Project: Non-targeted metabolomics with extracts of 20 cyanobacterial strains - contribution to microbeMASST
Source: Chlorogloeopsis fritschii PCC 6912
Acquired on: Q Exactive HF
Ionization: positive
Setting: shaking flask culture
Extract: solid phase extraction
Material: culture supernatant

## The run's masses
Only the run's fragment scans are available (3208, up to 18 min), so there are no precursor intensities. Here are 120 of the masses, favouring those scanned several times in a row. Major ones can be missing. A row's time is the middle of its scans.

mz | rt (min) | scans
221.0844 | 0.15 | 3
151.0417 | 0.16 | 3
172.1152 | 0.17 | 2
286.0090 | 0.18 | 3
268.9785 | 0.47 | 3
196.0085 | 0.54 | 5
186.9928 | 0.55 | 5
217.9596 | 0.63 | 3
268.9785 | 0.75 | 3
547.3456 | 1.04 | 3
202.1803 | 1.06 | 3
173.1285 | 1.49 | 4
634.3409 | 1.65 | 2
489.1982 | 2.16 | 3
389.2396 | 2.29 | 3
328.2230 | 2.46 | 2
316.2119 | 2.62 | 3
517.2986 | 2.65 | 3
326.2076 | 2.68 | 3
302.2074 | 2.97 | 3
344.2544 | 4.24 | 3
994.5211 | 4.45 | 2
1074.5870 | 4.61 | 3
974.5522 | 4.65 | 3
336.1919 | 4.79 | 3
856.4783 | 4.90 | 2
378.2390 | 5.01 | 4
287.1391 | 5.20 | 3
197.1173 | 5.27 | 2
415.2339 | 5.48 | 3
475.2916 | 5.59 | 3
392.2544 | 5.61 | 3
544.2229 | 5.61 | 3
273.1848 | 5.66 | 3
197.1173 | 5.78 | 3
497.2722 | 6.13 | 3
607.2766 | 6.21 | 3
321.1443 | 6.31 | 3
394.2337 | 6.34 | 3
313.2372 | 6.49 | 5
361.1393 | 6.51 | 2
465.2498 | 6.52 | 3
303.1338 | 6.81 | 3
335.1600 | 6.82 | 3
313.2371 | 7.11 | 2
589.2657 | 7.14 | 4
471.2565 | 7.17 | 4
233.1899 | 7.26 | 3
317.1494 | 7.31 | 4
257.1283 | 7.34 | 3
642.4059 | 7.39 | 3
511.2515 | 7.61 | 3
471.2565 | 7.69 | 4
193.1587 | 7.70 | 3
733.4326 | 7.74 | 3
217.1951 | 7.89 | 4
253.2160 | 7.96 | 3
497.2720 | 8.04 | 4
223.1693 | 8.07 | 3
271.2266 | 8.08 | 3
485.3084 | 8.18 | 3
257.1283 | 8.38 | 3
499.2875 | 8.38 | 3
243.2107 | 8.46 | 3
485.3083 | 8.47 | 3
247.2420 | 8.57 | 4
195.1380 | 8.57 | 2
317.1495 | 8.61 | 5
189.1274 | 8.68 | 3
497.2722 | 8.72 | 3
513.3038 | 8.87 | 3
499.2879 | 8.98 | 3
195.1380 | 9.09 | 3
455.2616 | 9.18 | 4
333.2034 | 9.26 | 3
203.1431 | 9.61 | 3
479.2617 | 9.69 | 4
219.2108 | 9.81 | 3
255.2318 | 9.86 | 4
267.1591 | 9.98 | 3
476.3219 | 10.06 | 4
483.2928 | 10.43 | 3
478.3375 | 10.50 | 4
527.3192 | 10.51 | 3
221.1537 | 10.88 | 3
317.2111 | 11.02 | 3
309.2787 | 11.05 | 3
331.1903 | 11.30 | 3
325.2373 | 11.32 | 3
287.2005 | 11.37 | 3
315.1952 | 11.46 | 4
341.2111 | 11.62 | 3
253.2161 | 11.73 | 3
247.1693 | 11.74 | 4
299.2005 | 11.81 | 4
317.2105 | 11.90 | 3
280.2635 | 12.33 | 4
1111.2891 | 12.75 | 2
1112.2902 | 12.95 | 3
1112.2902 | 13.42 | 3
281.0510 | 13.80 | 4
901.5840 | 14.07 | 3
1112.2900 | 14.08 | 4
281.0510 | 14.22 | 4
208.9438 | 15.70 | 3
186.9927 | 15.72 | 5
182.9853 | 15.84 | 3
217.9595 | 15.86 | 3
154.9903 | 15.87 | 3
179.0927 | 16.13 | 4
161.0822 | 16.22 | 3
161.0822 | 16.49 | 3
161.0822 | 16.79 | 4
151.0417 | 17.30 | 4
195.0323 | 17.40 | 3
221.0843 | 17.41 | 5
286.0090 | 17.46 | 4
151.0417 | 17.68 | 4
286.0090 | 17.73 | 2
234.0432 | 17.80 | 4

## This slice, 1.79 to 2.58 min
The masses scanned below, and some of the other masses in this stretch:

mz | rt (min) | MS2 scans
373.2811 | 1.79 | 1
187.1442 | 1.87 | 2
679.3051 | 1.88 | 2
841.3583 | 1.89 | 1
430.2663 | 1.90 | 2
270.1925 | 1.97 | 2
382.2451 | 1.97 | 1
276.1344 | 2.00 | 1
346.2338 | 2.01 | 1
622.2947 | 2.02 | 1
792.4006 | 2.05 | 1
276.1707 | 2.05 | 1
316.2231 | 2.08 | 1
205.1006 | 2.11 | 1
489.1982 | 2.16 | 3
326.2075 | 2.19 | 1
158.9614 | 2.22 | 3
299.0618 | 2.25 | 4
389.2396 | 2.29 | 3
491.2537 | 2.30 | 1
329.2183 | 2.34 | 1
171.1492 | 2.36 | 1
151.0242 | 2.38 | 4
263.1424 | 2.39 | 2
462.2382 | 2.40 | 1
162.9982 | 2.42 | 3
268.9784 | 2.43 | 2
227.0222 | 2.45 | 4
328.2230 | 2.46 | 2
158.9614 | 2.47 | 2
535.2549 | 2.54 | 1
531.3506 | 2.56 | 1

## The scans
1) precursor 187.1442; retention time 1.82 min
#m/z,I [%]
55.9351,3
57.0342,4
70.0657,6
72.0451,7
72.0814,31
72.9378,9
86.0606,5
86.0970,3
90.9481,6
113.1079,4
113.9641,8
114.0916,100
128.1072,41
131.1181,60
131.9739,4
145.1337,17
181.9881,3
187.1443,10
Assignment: Ion C9H19N2O2+, likely [M+H]+ of C9H18N2O2; structure open. Likely class: Carboxylic acids and derivatives.
Annotated peaks:
57.0342 C3H5O+
70.0657 C4H8N+
72.0451 C3H6NO+
72.0814 C4H10N+
86.0606 C4H8NO+
113.1079 C6H13N2+ (loss of C3H6O2)
114.0916 C6H12NO+ (loss of C3H7NO)
128.1072 C7H14NO+ (loss of C2H5NO)
131.1181 C6H15N2O+ (loss of C3H4O)
145.1337 C7H17N2O+ (loss of C2H2O)
187.1443 C9H19N2O2+ (precursor)
Possible structures for C9H18N2O2 [M+H]+ (probability):
N-(4-acetamidobutyl)propanamide, CCC(=O)NCCCCNC(C)=O (in silico) (23%)
not listed (77%)

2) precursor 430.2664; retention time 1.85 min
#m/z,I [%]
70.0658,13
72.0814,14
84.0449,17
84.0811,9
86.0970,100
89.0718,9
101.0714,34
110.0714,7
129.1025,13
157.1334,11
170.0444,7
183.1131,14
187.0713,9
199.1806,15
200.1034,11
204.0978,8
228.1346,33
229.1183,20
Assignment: Ion C19H36N5O6+, likely [M+H]+ of C19H35N5O6; structure open.
Annotated peaks:
70.0658 C4H8N+
72.0814 C4H10N+
84.0449 C4H6NO+
84.0811 C5H10N+
86.0970 C5H12N+
89.0718 C3H9N2O+
101.0714 C4H9N2O+
110.0714 C5H8N3+
129.1025 C6H13N2O+
157.1334 C8H17N2O+
170.0444 C7H8NO4+
183.1131 C9H15N2O2+
187.0713 C7H11N2O4+
199.1806 C11H23N2O+
200.1034 C8H14N3O3+
204.0978 C7H14N3O4+
228.1346 C10H18N3O3+
229.1183 C10H17N2O4+

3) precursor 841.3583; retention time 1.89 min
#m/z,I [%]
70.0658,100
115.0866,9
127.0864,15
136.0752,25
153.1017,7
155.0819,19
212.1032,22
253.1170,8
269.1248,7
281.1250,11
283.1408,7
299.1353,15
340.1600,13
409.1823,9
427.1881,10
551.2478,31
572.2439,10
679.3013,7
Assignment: Low-mass fragments fit 155.0819 C7H11N2O2+, 115.0866 C5H11N2O+. No confident formula. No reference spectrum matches.

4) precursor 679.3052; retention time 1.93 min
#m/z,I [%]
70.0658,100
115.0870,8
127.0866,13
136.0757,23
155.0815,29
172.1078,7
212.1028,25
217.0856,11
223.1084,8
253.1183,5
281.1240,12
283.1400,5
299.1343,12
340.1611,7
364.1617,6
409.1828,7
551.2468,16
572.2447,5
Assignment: Low-mass fragments fit 155.0815 C7H11N2O2+, 136.0757 C8H10NO+, 127.0866 C6H11N2O+, 115.0870 C5H11N2O+, 70.0658 C4H8N+. No confident formula. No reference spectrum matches.

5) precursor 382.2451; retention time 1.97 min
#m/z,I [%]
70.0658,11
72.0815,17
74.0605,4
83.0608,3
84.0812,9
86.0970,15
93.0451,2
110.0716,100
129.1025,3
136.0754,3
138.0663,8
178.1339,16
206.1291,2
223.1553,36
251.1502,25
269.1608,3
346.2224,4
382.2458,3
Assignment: Ion C18H32N5O4+, likely [M+H]+ of C18H31N5O4; structure open.
Annotated peaks:
70.0658 C4H8N+
72.0815 C4H10N+
84.0812 C5H10N+
86.0970 C5H12N+
110.0716 C5H8N3+
138.0663 C6H8N3O+
178.1339 C10H16N3+
223.1553 C11H19N4O+
251.1502 C12H19N4O2+
382.2458 C18H32N5O4+ (precursor)
Possible structures for C18H31N5O4 [M+H]+ (probability):
CC(C)CC(NC(=O)C(CC(C)C)NC(=O)C(N)Cc1cnc[nH]1)C(=O)O (16%)
CCC(C)C(NC(=O)C(CC(C)C)NC(=O)C(N)Cc1cnc[nH]1)C(=O)O (8%)
CCC(C)C(NC(=O)C(NC(=O)C(N)Cc1cnc[nH]1)C(C)CC)C(=O)O (8%)
CCC(C)C(NC(=O)C(N)Cc1cnc[nH]1)C(=O)NC(CC(C)C)C(=O)O (6%)
not listed (62%)

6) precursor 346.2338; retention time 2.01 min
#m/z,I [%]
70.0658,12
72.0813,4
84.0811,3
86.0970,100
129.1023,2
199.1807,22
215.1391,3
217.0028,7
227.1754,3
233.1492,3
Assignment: [M+H]+ of C16H31N3O5; a weak lead is Leu-Leu-Thr, CC(C)CC(N)C(=O)NC(CC(C)C)C(=O)NC(C(=O)O)C(C)O or something close to it.
Annotated peaks:
70.0658 C4H8N+
72.0813 C4H10N+
86.0970 C5H12N+
199.1807 C11H23N2O+

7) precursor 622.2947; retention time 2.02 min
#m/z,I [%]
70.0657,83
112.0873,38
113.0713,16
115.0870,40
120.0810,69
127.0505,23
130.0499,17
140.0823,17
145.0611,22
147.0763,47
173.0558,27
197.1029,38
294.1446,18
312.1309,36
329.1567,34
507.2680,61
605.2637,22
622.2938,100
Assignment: Low-mass fragments fit 173.0558 C6H9N2O4+, 145.0611 C5H9N2O3+, 140.0823 C6H10N3O+, 130.0499 C5H8NO3+, 127.0505 C5H7N2O2+, 120.0810 C8H10N+, 115.0870 C5H11N2O+, 113.0713 C5H9N2O+, 112.0873 C5H10N3+, 70.0657 C4H8N+. No confident formula. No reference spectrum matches.

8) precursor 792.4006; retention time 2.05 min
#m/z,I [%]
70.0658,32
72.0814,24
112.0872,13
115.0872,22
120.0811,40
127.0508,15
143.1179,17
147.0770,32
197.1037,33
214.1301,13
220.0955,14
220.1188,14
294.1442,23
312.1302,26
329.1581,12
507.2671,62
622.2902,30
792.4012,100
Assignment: Low-mass fragments fit 147.0770 C5H11N2O3+, 143.1179 C7H15N2O+, 127.0508 C5H7N2O2+, 120.0811 C8H10N+, 115.0872 C5H11N2O+, 112.0872 C5H10N3+, 72.0814 C4H10N+, 70.0658 C4H8N+. No confident formula. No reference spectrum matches.

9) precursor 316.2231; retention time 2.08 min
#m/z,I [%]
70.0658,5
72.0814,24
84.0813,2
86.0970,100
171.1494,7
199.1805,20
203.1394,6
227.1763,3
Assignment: Ion C15H30N3O4+, likely [M+H]+ of C15H29N3O4; structure open.
Annotated peaks:
70.0658 C4H8N+
72.0814 C4H10N+
86.0970 C5H12N+
171.1494 C9H19N2O+
199.1805 C11H23N2O+
203.1394 C9H19N2O3+

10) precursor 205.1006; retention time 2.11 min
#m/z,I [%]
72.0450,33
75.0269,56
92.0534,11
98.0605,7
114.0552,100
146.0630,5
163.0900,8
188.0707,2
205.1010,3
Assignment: Ion C8H17N2O2S+, likely [M+H]+ of C8H16N2O2S; structure open. Likely class: Carboxylic acids and derivatives.
Annotated peaks:
72.0450 C3H6NO+
75.0269 C3H7S+
92.0534 C3H10NS+
98.0605 C5H8NO+
114.0552 C5H8NO2+ (loss of C3H9NS)
146.0630 C6H12NOS+ (loss of C2H5NO)
163.0900 C6H15N2OS+ (loss of C2H2O)
205.1010 C8H17N2O2S+ (precursor)
Possible structures for C8H16N2O2S [M+H]+ (probability):
CSCCNC(=O)CCNC(C)=O (in silico) (22%)
not listed (78%)

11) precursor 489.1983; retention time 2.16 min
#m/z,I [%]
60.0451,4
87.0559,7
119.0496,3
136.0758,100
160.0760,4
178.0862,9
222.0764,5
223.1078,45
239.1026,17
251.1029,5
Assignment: Ion formula C23H29N4O8+; adduct and structure open. Likely class: Polypeptides.
Annotated peaks:
87.0559 C3H7N2O+
136.0758 C8H10NO+
178.0862 C10H12NO2+
222.0764 C11H12NO4+
223.1078 C11H15N2O3+
239.1026 C11H15N2O4+
251.1029 C12H15N2O4+

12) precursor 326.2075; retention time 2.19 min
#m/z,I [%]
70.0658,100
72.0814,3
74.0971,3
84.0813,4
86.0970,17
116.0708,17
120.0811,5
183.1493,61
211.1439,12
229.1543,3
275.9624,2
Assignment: Ion C16H28N3O4+, likely [M+H]+ of C16H27N3O4; structure open.
Annotated peaks:
70.0658 C4H8N+
84.0813 C5H10N+
86.0970 C5H12N+
116.0708 C5H10NO2+
120.0811 C8H10N+
183.1493 C10H19N2O+
211.1439 C11H19N2O2+
Possible structures for C16H27N3O4 [M+H]+ (probability):
Pro-Ile-Pro, CCC(C)C(NC(=O)C1CCCN1)C(=O)N1CCCC1C(=O)O (15%)
Ile-Pro-Pro, CCC(C)C(N)C(=O)N1CCCC1C(=O)N1CCCC1C(=O)O (8%)
Pro-Leu-Pro, CC(C)CC(NC(=O)C1CCCN1)C(=O)N1CCCC1C(=O)O (7%)
not listed (70%)

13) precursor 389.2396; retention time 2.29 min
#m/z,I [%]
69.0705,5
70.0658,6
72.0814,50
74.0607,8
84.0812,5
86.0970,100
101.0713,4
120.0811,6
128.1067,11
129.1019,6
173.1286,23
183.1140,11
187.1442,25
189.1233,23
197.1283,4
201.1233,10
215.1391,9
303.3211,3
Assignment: Ion C17H33N4O6+, likely [M+H]+ of C17H32N4O6; structure open. Likely class: Polypeptides.
Annotated peaks:
69.0705 C5H9+
70.0658 C4H8N+
72.0814 C4H10N+
74.0607 C3H8NO+
84.0812 C5H10N+
86.0970 C5H12N+
120.0811 C8H10N+
128.1067 C7H14NO+
129.1019 C6H13N2O+
173.1286 C8H17N2O2+
183.1140 C9H15N2O2+
187.1442 C9H19N2O2+
189.1233 C8H17N2O3+
197.1283 C10H17N2O2+
201.1233 C9H17N2O3+
215.1391 C10H19N2O3+

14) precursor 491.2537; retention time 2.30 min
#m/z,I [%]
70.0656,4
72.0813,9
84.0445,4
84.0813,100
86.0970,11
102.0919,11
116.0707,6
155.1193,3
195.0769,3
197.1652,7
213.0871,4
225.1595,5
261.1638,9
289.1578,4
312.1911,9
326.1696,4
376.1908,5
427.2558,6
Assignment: Low-mass fragments fit 116.0707 C5H10NO2+, 102.0919 C5H12NO+, 86.0970 C5H12N+, 84.0813 C5H10N+, 72.0813 C4H10N+. No confident formula. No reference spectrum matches.

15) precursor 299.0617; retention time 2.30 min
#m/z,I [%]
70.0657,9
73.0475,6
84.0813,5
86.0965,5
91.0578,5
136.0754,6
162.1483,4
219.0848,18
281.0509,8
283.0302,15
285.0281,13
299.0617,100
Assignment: Neutral losses: H2O to 281.0509. Low-mass fragments fit 86.0965 C5H12N+, 84.0813 C5H10N+, 70.0657 C4H8N+. No confident formula. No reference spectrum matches.

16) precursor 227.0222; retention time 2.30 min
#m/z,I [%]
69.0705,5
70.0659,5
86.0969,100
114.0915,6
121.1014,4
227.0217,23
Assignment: Low-mass fragments fit 69.0705 C5H9+. No confident formula. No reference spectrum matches.

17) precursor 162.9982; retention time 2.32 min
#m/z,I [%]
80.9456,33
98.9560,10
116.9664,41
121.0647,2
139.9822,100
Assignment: Reads as inorganic or metal-containing ion.

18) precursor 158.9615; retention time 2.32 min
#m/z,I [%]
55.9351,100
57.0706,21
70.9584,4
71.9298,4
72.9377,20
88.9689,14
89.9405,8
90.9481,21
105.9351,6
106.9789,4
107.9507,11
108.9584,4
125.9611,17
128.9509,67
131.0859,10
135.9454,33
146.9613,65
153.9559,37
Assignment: Reads as salt cluster ion.

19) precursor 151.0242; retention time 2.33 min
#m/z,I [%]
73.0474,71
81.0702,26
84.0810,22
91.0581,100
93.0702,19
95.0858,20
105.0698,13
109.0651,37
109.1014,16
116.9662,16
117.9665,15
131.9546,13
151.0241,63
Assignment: No confident formula. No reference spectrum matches.

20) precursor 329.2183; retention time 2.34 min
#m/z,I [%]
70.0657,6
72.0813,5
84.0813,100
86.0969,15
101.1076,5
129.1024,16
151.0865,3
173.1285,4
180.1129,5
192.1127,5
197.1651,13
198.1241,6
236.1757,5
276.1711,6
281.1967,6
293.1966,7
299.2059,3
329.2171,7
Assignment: Ion formula C15H29N4O4+; adduct and structure open.
Annotated peaks:
70.0657 C4H8N+
72.0813 C4H10N+
84.0813 C5H10N+
86.0969 C5H12N+
101.1076 C5H13N2+
129.1024 C6H13N2O+
180.1129 C9H14N3O+
197.1651 C11H21N2O+
198.1241 C9H16N3O2+
236.1757 C13H22N3O+ (loss of C2H7NO3)
276.1711 C15H22N3O2+ (loss of 2 H2O + NH3)
329.2171 C15H29N4O4+ (precursor)

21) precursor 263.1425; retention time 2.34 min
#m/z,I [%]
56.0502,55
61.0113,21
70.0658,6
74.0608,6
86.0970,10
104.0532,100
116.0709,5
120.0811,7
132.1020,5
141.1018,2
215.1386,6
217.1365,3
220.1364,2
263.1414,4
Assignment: Ion C11H23N2O3S+, likely [M+H]+ of C11H22N2O3S; structure open. Likely class: Carboxylic acids and derivatives.
Annotated peaks:
56.0502 C3H6N+
61.0113 C2H5S+
70.0658 C4H8N+
74.0608 C3H8NO+
86.0970 C5H12N+
104.0532 C4H10NS+
116.0709 C5H10NO2+
120.0811 C8H10N+
132.1020 C6H14NO2+
215.1386 C10H19N2O3+ (loss of CH4S)
263.1414 C11H23N2O3S+ (precursor)
Possible structures for C11H22N2O3S [M+H]+ (probability):
methionylisoleucine, CCC(C)C(NC(=O)C(N)CCSC)C(=O)O (42%)
Met-Leu, CSCCC(N)C(=O)NC(CC(C)C)C(=O)O (17%)
not listed (41%)

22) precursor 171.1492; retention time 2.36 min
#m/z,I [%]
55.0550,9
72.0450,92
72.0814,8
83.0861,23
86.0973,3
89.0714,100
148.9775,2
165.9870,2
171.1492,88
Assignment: Ion C9H19N2O+, likely [M+H]+ of C9H18N2O; structure open.
Annotated peaks:
55.0550 C4H7+
72.0450 C3H6NO+ (loss of C6H13N)
72.0814 C4H10N+ (loss of C5H9NO)
83.0861 C6H11+ (loss of C3H8N2O)
89.0714 C3H9N2O+ (loss of C6H10)
171.1492 C9H19N2O+ (precursor)
Possible structures for C9H18N2O [M+H]+ (probability):
3-Cyclohexyl-1,1-dimethylurea, CN(C)C(=O)NC1CCCCC1 (28%)
not listed (72%)

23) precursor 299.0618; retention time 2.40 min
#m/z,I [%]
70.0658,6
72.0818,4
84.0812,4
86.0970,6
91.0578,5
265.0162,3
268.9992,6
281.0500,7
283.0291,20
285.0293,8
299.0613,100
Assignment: Low-mass fragments fit 86.0970 C5H12N+, 84.0812 C5H10N+. No confident formula. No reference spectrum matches.

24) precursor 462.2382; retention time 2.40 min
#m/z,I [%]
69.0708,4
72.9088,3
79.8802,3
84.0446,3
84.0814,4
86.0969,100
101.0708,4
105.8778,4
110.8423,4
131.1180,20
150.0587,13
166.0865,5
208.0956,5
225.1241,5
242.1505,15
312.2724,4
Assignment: Low-mass fragments fit 131.1180 C6H15N2O+, 86.0969 C5H12N+. Candidate ion formulas, none certain: C27H32N3O4+, score 0.31. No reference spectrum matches.

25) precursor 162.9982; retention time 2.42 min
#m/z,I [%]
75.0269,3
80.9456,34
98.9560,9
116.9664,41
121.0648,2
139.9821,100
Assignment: Reads as inorganic or metal-containing ion.

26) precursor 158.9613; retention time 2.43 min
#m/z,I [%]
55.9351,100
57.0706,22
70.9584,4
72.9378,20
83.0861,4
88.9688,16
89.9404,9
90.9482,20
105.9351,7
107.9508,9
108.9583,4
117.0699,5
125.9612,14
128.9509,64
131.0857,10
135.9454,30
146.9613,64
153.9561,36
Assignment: Reads as salt cluster ion.

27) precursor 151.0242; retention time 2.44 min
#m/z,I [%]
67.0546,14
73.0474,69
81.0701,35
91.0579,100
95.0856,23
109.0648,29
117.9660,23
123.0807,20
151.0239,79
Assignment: No confident formula. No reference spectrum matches.

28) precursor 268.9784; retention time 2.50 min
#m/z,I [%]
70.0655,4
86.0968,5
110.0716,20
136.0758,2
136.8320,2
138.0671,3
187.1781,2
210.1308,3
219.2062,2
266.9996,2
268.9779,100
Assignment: No confident formula. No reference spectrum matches.

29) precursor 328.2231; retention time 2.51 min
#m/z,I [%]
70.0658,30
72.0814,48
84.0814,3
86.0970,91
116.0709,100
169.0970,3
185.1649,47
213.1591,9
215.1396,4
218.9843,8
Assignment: Ion C16H30N3O4+, likely [M+H]+ of C16H29N3O4; structure open. Likely class: Carboxylic acids and derivatives.
Annotated peaks:
70.0658 C4H8N+
72.0814 C4H10N+
86.0970 C5H12N+
116.0709 C5H10NO2+
185.1649 C10H21N2O+
Possible structures for C16H29N3O4 [M+H]+ (probability):
Ile-Val-Pro, CCC(C)C(N)C(=O)NC(C(=O)N1CCCC1C(=O)O)C(C)C (10%)
Val-Ile-Pro, CCC(C)C(NC(=O)C(N)C(C)C)C(=O)N1CCCC1C(=O)O (8%)
Leu-Val-Pro, CC(C)CC(N)C(=O)NC(C(=O)N1CCCC1C(=O)O)C(C)C (6%)
Val-Leu-Pro, CC(C)CC(NC(=O)C(N)C(C)C)C(=O)N1CCCC1C(=O)O (4%)
not listed (72%)

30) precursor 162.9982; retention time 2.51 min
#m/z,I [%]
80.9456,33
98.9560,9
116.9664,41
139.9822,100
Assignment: Reads as inorganic or metal-containing ion.

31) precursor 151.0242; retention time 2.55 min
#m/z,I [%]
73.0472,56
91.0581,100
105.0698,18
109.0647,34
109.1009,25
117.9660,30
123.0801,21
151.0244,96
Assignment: No confident formula. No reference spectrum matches.

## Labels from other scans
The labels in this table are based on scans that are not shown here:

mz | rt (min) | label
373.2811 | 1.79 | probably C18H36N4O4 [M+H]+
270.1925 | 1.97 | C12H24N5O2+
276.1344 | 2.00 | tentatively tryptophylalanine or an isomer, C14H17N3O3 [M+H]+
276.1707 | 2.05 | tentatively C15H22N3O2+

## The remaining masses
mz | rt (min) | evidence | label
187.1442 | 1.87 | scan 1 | probably C9H18N2O2 [M+H]+
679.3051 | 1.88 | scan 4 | unassigned
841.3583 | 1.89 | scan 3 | unassigned
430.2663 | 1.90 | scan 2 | probably C19H35N5O6 [M+H]+
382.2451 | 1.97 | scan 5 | probably C18H31N5O4 [M+H]+
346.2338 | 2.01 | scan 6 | tentatively Leu-Leu-Thr or an isomer, C16H31N3O5 [M+H]+
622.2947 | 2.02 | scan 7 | unassigned
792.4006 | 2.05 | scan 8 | unassigned
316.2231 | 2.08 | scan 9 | probably C15H29N3O4 [M+H]+
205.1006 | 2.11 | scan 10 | probably C8H16N2O2S [M+H]+
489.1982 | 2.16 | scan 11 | C23H29N4O8+
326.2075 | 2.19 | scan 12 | probably C16H27N3O4 [M+H]+
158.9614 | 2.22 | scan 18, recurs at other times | probably a salt cluster ion (perhaps background, or a peak's tail)
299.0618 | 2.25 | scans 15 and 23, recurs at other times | unassigned (perhaps background, or a peak's tail)
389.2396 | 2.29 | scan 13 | probably C17H32N4O6 [M+H]+
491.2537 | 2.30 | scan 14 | unassigned
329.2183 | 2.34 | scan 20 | C15H29N4O4+
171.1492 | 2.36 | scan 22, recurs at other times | probably C9H18N2O [M+H]+ (perhaps background, or a peak's tail)
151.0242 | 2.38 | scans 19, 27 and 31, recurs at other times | unassigned (perhaps background, or a peak's tail)
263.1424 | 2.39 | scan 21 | probably C11H22N2O3S [M+H]+
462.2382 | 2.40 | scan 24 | unassigned
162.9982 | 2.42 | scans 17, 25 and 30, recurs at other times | probably an inorganic or metal-containing ion (perhaps background, or a peak's tail)
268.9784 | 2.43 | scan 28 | unassigned
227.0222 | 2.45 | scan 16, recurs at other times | unassigned (perhaps background, or a peak's tail)
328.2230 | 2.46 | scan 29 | probably C16H29N3O4 [M+H]+
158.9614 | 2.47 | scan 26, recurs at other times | probably a salt cluster ion (perhaps background, or a peak's tail)
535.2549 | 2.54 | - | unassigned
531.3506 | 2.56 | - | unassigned